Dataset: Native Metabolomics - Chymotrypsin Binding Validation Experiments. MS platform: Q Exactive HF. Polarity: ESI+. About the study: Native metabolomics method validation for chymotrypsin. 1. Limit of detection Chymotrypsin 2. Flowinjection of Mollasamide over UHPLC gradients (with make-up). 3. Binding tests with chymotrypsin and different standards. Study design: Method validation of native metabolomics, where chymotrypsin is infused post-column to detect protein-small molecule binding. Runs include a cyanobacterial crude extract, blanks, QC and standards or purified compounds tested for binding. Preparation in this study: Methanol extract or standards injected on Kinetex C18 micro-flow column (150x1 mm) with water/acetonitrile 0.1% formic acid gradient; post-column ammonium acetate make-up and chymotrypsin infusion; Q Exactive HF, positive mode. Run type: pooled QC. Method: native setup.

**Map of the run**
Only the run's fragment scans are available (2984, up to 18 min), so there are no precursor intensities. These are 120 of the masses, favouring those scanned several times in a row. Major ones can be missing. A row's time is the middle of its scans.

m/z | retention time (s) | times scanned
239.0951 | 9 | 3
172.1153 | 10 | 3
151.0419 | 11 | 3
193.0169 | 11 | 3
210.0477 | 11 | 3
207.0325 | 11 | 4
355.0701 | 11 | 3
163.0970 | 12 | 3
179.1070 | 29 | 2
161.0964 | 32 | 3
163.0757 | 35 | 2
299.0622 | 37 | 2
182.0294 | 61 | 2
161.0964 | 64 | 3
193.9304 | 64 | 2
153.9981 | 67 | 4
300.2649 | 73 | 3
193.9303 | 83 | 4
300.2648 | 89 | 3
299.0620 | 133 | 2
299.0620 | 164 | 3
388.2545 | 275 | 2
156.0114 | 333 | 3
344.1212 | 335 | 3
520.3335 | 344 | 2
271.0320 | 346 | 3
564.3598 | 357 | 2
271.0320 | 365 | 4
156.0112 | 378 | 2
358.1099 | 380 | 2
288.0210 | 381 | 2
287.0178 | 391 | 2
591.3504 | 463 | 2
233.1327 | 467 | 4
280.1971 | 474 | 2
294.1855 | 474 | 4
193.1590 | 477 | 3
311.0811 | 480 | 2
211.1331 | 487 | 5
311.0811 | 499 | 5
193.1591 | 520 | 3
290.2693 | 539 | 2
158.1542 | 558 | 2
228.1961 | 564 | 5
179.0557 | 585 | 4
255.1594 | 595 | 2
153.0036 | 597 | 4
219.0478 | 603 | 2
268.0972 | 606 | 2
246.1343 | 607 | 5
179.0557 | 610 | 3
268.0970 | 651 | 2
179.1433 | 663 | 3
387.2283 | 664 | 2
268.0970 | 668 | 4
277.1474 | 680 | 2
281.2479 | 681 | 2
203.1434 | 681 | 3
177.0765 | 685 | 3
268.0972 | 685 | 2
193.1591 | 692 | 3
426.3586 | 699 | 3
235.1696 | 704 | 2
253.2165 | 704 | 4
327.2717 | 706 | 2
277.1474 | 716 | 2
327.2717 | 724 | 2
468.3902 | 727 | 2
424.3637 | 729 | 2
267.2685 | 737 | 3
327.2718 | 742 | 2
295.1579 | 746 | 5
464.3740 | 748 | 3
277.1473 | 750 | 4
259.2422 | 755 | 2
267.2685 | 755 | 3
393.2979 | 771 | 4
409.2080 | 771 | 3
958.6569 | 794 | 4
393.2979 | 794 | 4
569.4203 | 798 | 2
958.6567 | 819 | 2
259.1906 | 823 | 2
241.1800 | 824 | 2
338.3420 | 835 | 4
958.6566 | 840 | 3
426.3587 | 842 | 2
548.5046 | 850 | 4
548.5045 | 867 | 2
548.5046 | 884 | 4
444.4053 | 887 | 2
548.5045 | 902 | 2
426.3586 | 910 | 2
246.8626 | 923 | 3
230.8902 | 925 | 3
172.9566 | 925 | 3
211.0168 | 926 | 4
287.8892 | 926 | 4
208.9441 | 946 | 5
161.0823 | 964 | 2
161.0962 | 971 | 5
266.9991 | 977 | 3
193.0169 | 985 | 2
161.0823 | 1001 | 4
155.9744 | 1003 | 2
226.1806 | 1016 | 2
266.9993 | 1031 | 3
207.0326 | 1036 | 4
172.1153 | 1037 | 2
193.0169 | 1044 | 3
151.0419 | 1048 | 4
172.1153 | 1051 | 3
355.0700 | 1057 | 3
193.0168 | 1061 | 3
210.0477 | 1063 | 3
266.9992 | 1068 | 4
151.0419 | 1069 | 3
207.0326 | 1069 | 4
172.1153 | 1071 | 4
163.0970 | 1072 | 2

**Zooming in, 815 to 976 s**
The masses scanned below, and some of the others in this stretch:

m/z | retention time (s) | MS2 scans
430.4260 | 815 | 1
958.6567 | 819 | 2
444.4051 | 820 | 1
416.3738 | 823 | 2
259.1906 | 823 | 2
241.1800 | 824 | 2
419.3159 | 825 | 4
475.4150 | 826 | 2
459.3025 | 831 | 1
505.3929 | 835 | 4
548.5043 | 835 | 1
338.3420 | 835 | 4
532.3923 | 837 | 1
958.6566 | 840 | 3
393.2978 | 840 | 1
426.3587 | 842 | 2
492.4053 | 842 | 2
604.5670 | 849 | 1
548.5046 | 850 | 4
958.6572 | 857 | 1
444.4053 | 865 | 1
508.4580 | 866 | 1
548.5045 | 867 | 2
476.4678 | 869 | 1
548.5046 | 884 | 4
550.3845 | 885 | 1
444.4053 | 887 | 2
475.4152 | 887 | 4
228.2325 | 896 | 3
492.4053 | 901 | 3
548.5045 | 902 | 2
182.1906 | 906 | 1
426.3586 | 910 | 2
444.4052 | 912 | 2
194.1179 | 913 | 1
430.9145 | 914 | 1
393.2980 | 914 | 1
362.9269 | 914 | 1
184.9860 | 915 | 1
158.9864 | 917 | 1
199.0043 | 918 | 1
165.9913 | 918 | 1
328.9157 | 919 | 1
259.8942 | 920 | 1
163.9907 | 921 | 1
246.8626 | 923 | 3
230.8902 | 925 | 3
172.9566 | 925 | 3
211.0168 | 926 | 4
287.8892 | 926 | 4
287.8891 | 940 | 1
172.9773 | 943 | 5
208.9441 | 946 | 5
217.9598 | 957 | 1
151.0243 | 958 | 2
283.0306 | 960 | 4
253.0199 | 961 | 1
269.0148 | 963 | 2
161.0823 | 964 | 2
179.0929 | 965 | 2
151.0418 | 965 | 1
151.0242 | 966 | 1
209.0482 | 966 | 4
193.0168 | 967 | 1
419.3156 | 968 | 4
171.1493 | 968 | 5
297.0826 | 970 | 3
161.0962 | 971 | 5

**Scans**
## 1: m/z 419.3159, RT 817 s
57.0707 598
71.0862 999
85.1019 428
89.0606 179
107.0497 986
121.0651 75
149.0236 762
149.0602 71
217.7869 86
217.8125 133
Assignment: Likely formula C26H42O4 ([M+H]+, ion C26H43O4+). (p = 0.95).
Assigned peaks: m/z 149.0602 C9H9O2+ | m/z 149.0236 C8H5O3+ | m/z 121.0651 C8H9O+ | m/z 107.0497 C7H7O+ | m/z 85.1019 C6H13+ | m/z 71.0862 C5H11+ | m/z 57.0707 C4H9+

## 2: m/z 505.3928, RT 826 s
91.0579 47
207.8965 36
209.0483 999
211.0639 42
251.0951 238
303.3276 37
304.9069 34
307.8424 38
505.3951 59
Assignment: Candidate ion formulas, none certain: C28H57O5S+ 0.37. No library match.

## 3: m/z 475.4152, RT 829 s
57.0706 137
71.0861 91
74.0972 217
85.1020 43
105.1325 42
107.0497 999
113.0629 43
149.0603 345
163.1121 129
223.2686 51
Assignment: Tentatively octadecyl 3-(3-tert-butyl-4-hydroxyphenyl)propanoate, CCCCCCCCCCCCCCCCCCOC(=O)CCc1ccc(O)c(C(C)(C)C)c1 or a related isomer (C31H54O3, [M+H]+). (p = 0.69). Likely class: Fatty Acyls.
Assigned peaks: m/z 163.1121 C11H15O+ | m/z 149.0603 C9H9O2+ | m/z 107.0497 C7H7O+ | m/z 85.1020 C6H13+ | m/z 71.0861 C5H11+ | m/z 57.0706 C4H9+

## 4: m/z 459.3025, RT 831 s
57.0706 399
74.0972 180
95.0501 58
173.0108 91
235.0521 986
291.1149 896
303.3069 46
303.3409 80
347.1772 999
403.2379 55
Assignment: Likely formula C28H43O3P ([M+H]+, ion C28H44O3P+). (p = 0.87). Likely class: Benzene and substituted derivatives.
Ranked candidates for C28H43O3P [M+H]+: bis(2,4-ditert-butylphenyl) hydrogen phosphite, CC(C)(C)c1ccc(OP(O)Oc2ccc(C(C)(C)C)cc2C(C)(C)C)c(C(C)(C)C)c1 49% | bis(3,5-ditert-butylphenyl) hydrogen phosphite, CC(C)(C)c1cc(OP(O)Oc2cc(C(C)(C)C)cc(C(C)(C)C)c2)cc(C(C)(C)C)c1 3% | bis(3,4-ditert-butylphenyl) hydrogen phosphite, CC(C)(C)c1ccc(OP(O)Oc2ccc(C(C)(C)C)c(C(C)(C)C)c2)cc1C(C)(C)C 3% | something else 45%
Assigned peaks: m/z 303.3069 C22H39+ | m/z 291.1149 C16H20O3P+ | m/z 235.0521 C12H12O3P+ | m/z 57.0706 C4H9+

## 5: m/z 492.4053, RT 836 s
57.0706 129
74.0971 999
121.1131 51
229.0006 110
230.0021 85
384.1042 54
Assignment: Tentative composition C30H54NO4+. (p = 0.65).
Assigned peaks: m/z 57.0706 C4H9+

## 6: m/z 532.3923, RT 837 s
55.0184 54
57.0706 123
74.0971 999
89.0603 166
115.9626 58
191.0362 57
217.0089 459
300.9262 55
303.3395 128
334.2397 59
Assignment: Low-mass fragments fit 89.0603 C4H9O2+, 74.0971 C4H12N+, 55.0184 C3H3O+. Candidate ion formulas, none certain: C32H55NO3P+ 0.14. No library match.

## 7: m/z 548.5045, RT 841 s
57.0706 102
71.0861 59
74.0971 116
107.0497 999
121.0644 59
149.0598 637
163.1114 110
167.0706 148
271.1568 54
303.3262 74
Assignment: Likely Irganox 1076, CCCCCCCCCCCCCCCCCCOC(=O)CCc1cc(C(C)(C)C)c(O)c(C(C)(C)C)c1 or a close isomer (C35H62O3, [M+NH4]+). (p = 0.80). Likely class: Fatty Acyls.
Assigned peaks: m/z 167.0706 C9H11O3+ | m/z 163.1114 C11H15O+ | m/z 149.0598 C9H9O2+ | m/z 121.0644 C8H9O+ | m/z 107.0497 C7H7O+ | m/z 71.0861 C5H11+ | m/z 57.0706 C4H9+

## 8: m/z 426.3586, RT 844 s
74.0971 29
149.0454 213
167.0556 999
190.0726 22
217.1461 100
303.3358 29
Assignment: Likely siloxane background ion. (p = 0.95)

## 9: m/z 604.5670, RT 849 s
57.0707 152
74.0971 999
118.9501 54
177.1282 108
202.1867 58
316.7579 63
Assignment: Tentative composition C39H74NO3+. (p = 0.64).
Assigned peaks: m/z 177.1282 C12H17O+ | m/z 57.0707 C4H9+

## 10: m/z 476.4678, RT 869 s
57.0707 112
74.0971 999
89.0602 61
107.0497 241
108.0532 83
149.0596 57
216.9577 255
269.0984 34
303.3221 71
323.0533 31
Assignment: Low-mass fragments fit 107.0497 C7H7O+, 89.0602 C4H9O2+, 74.0971 C4H12N+. Formula: undetermined. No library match.

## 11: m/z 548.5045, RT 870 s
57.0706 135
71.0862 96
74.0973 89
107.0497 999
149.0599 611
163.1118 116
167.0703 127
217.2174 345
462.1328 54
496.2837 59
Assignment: Likely Irganox 1076, CCCCCCCCCCCCCCCCCCOC(=O)CCc1cc(C(C)(C)C)c(O)c(C(C)(C)C)c1 or a close isomer (C35H62O3, [M+NH4]+). (p = 0.75). Likely class: Fatty Acyls.
Assigned peaks: m/z 217.2174 C13H29O2+ | m/z 167.0703 C9H11O3+ | m/z 163.1118 C11H15O+ | m/z 149.0599 C9H9O2+ | m/z 107.0497 C7H7O+ | m/z 71.0862 C5H11+ | m/z 57.0706 C4H9+

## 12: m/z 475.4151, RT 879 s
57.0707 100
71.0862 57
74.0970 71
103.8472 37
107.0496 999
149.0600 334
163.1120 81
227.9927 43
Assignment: Tentatively octadecyl 3-(3-tert-butyl-4-hydroxyphenyl)propanoate, CCCCCCCCCCCCCCCCCCOC(=O)CCc1ccc(O)c(C(C)(C)C)c1 or a related isomer (C31H54O3, [M+H]+). (p = 0.70). Likely class: Fatty Acyls.
Assigned peaks: m/z 163.1120 C11H15O+ | m/z 149.0600 C9H9O2+ | m/z 107.0496 C7H7O+ | m/z 71.0862 C5H11+ | m/z 57.0707 C4H9+

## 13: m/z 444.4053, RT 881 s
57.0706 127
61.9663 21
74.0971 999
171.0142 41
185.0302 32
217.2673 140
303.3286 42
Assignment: Candidate ion formulas, none certain: C26H54NO4+ 0.53. Assuming C26H54NO4+: fragments: 74.0971 C4H12N+, 57.0706 C4H9+. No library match.

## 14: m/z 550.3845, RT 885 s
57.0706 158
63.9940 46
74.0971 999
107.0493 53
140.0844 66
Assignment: Low-mass fragments fit 107.0493 C7H7O+, 74.0971 C4H12N+, 57.0706 C4H9+. Candidate ion formulas, none certain: C26H58NNaO7P+ 0.08. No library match.

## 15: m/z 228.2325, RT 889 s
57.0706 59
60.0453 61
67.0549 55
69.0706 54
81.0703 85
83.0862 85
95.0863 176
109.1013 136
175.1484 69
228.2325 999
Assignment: Likely formula C14H29NO ([M+H]+, ion C14H30NO+). (p = 0.81).
Assigned peaks: m/z 228.2325 C14H30NO+ (precursor) | m/z 109.1013 C8H13+ | m/z 95.0863 C7H11+ | m/z 83.0862 C6H11+ | m/z 81.0703 C6H9+ | m/z 69.0706 C5H9+ | m/z 67.0549 C5H7+ | m/z 60.0453 C2H6NO+ | m/z 57.0706 C4H9+

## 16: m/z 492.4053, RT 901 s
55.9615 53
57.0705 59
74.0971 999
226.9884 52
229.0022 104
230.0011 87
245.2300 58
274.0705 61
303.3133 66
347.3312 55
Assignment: Tentative composition C30H54NO4+. (p = 0.65).
Assigned peaks: m/z 347.3312 C24H43O+ | m/z 57.0705 C4H9+

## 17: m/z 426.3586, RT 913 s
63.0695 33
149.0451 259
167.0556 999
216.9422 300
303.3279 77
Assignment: Likely siloxane background ion. This scan alone may not settle the call. (p = 0.93)

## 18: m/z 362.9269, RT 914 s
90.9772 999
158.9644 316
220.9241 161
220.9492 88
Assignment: Likely salt cluster ion. (p = 0.65)

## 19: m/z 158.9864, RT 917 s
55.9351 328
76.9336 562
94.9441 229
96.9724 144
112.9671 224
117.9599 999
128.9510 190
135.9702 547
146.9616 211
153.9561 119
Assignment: Likely inorganic or metal-containing ion. (p = 0.80)

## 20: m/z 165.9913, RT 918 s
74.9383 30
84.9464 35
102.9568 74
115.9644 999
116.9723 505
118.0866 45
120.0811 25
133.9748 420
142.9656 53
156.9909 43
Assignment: Likely inorganic or metal-containing ion. (p = 0.80)

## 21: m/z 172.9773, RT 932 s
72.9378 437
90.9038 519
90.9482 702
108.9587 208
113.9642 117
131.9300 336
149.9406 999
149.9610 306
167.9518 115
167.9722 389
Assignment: Likely inorganic or metal-containing ion. (p = 0.80)

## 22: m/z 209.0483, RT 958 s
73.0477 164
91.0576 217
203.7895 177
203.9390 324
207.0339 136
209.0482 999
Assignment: Likely siloxane background ion. This scan alone may not settle the call. (p = 0.93)

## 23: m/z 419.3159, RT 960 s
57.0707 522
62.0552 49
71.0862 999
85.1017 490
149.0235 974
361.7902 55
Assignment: Low-mass fragments fit 149.0235 C8H5O3+, 85.1017 C6H13+, 71.0862 C5H11+. Formula: undetermined. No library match.

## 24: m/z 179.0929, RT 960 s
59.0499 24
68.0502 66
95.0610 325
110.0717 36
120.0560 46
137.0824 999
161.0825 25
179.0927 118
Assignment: Ion formula C8H11N4O+; adduct and structure open. (p = 1.00).
Assigned peaks: m/z 179.0927 C8H11N4O+ (precursor) | m/z 137.0824 C6H9N4+ | m/z 120.0560 C6H6N3+ | m/z 95.0610 C5H7N2+ | m/z 68.0502 C4H6N+

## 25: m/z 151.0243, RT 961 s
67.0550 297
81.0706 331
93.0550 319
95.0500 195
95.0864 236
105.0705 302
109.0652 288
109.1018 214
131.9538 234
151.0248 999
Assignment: Likely inorganic or metal-containing ion. This scan alone may not settle the call. (p = 0.71)

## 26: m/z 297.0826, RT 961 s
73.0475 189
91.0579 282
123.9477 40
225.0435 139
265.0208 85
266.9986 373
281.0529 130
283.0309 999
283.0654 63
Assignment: Probably not a sample metabolite as such: iron adduct ion, FeC10H25O4S+. (p = 0.68)

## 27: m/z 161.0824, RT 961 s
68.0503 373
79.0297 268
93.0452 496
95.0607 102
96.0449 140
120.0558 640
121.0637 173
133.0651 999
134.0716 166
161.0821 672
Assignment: Ion formula C8H9N4+; adduct and structure open. (p = 1.00).
Assigned peaks: m/z 161.0821 C8H9N4+ (precursor) | m/z 134.0716 C7H8N3+ | m/z 121.0637 C6H7N3+• | m/z 120.0558 C6H6N3+ | m/z 95.0607 C5H7N2+ | m/z 93.0452 C5H5N2+ | m/z 79.0297 C4H3N2+ | m/z 68.0503 C4H6N+

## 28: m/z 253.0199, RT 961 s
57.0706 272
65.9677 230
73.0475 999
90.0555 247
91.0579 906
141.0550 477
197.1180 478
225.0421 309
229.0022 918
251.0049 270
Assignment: Probably not a sample metabolite as such: iron adduct ion, FeC7H17O4S+. (p = 0.92)

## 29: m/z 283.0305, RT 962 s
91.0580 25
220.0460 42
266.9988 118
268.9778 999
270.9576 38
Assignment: Likely inorganic or metal-containing ion. (p = 0.80)

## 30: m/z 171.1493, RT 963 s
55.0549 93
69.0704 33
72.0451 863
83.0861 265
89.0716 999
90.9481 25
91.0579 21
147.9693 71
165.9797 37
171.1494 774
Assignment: Likely formula C9H18N2O ([M+H]+, ion C9H19N2O+). (p = 0.90).
Ranked candidates for C9H18N2O [M+H]+: 3-Cyclohexyl-1,1-dimethylurea, CN(C)C(=O)NC1CCCCC1 14% | something else 86%
Assigned peaks: m/z 171.1494 C9H19N2O+ (precursor) | m/z 89.0716 C3H9N2O+ | m/z 83.0861 C6H11+ | m/z 72.0451 C3H6NO+ | m/z 55.0549 C4H7+

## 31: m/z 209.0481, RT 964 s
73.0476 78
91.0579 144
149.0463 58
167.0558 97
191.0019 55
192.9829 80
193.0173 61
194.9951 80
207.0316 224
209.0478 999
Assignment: Likely siloxane background ion. (p = 0.95)

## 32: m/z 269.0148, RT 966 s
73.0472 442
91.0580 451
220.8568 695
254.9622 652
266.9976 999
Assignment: Likely siloxane background ion. This scan alone may not settle the call. (p = 0.93)

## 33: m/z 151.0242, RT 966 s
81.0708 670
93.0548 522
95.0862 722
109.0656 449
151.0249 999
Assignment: Likely inorganic or metal-containing ion. This scan alone may not settle the call. (p = 0.52)

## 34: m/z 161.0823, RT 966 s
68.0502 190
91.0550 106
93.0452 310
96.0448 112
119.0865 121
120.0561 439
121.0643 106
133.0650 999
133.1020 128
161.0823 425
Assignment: Ion formula C8H9N4+; adduct and structure open.

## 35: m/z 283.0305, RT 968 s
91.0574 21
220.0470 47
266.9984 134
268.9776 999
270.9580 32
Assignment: Likely inorganic or metal-containing ion. (p = 0.80)

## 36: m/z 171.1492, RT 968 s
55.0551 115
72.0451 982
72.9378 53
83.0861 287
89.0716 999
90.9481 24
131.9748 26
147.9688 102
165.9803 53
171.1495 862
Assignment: Likely formula C9H18N2O ([M+H]+, ion C9H19N2O+). (p = 0.89).
Ranked candidates for C9H18N2O [M+H]+: 3-Cyclohexyl-1,1-dimethylurea, CN(C)C(=O)NC1CCCCC1 14% | something else 86%
Assigned peaks: m/z 171.1495 C9H19N2O+ (precursor) | m/z 89.0716 C3H9N2O+ | m/z 83.0861 C6H11+ | m/z 72.0451 C3H6NO+ | m/z 55.0551 C4H7+

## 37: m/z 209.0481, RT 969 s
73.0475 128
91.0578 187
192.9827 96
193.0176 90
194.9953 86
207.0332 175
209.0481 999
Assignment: Likely siloxane background ion. (p = 0.95)

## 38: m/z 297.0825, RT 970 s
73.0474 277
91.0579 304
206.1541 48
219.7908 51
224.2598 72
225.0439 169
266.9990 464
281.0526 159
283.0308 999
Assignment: Probably not a sample metabolite as such: iron adduct ion, FeC10H25O4S+. (p = 0.68)

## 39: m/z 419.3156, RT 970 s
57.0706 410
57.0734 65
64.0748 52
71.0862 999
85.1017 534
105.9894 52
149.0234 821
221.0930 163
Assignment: Low-mass fragments fit 85.1017 C6H13+, 71.0862 C5H11+. Formula: undetermined. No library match.

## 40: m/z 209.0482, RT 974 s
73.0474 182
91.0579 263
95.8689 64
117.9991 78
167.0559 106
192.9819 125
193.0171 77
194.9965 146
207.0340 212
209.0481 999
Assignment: Likely siloxane background ion. (p = 0.95)

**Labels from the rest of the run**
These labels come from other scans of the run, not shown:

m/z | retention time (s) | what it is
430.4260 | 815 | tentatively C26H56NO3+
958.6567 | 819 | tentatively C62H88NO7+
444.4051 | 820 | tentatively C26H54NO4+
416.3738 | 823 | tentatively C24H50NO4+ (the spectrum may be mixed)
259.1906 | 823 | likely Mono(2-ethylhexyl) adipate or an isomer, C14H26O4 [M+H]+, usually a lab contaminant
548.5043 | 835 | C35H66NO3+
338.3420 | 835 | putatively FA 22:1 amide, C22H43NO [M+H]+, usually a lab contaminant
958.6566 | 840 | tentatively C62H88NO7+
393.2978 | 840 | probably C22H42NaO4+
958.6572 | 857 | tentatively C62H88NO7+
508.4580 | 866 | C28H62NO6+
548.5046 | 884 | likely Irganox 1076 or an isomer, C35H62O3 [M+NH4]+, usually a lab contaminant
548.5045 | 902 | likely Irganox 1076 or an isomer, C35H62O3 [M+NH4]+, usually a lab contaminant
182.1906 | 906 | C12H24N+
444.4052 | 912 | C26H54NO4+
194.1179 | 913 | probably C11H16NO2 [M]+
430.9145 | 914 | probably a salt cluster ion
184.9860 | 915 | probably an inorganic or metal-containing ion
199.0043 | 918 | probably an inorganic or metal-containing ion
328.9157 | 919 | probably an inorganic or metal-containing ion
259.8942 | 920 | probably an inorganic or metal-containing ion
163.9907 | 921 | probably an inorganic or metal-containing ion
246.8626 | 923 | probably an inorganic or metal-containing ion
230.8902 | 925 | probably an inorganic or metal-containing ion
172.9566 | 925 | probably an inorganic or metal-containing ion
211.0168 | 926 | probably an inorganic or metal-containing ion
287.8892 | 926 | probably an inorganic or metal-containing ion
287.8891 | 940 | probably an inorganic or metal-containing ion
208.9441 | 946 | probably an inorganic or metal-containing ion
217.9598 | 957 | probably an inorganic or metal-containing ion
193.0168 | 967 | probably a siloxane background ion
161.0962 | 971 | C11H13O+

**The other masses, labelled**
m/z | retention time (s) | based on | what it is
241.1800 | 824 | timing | probably [M+H-H2O]+ of the molecule that gives 259.1906 (likely Mono(2-ethylhexyl) adipate or an isomer), usually a lab contaminant
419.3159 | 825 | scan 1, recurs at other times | probably C26H42O4 [M+H]+ (perhaps background, or a peak's tail)
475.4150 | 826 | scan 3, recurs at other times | tentatively octadecyl 3-(3-tert-butyl-4-hydroxyphenyl)propanoate or an isomer, C31H54O3 [M+H]+, usually a lab contaminant (perhaps background, or a peak's tail)
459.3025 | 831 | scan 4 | probably C28H43O3P [M+H]+
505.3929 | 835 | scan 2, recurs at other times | no label (perhaps background, or a peak's tail)
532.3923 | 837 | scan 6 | no label
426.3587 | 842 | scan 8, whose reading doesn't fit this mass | no label
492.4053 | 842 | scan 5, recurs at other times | tentatively C30H54NO4+ (perhaps background, or a peak's tail)
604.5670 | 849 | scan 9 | tentatively C39H74NO3+
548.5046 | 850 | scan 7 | likely Irganox 1076 or an isomer, C35H62O3 [M+NH4]+, usually a lab contaminant
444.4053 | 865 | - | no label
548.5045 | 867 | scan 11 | likely Irganox 1076 or an isomer, C35H62O3 [M+NH4]+, usually a lab contaminant
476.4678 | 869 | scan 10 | no label
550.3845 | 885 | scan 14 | no label
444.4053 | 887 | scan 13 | no label
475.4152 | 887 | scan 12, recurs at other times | tentatively octadecyl 3-(3-tert-butyl-4-hydroxyphenyl)propanoate or an isomer, C31H54O3 [M+H]+, usually a lab contaminant (perhaps background, or a peak's tail)
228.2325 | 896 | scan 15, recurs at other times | probably C14H29NO [M+H]+ (perhaps background, or a peak's tail)
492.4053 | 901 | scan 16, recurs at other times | tentatively C30H54NO4+ (perhaps background, or a peak's tail)
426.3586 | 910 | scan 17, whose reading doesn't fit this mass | no label
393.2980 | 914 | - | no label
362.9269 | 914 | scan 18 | probably a salt cluster ion
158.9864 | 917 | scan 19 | probably an inorganic or metal-containing ion
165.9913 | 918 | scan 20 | probably an inorganic or metal-containing ion
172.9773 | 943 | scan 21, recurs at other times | probably an inorganic or metal-containing ion (perhaps background, or a peak's tail)
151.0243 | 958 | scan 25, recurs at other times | probably an inorganic or metal-containing ion (perhaps background, or a peak's tail)
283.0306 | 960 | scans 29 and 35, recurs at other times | probably an inorganic or metal-containing ion (perhaps background, or a peak's tail)
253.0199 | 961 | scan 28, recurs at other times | probably an iron adduct ion (perhaps background, or a peak's tail)
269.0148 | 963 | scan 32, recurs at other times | probably a siloxane background ion (perhaps background, or a peak's tail)
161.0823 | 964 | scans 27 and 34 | C8H9N4+
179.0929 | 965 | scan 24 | C8H11N4O+
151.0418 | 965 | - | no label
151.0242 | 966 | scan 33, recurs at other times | probably an inorganic or metal-containing ion (perhaps background, or a peak's tail)
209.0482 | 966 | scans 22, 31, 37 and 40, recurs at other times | probably a siloxane background ion (perhaps background, or a peak's tail)
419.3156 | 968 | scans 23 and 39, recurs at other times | no label (perhaps background, or a peak's tail)
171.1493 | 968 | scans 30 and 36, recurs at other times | probably C9H18N2O [M+H]+ (perhaps background, or a peak's tail)
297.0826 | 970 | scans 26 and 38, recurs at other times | probably an iron adduct ion (perhaps background, or a peak's tail)

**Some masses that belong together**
- At 823 s, 2 masses probably come from one molecule, likely Mono(2-ethylhexyl) adipate or an isomer (C14H26O4), usually a lab contaminant: 259.1906 [M+H]+ and 241.1800 [M+H-H2O]+.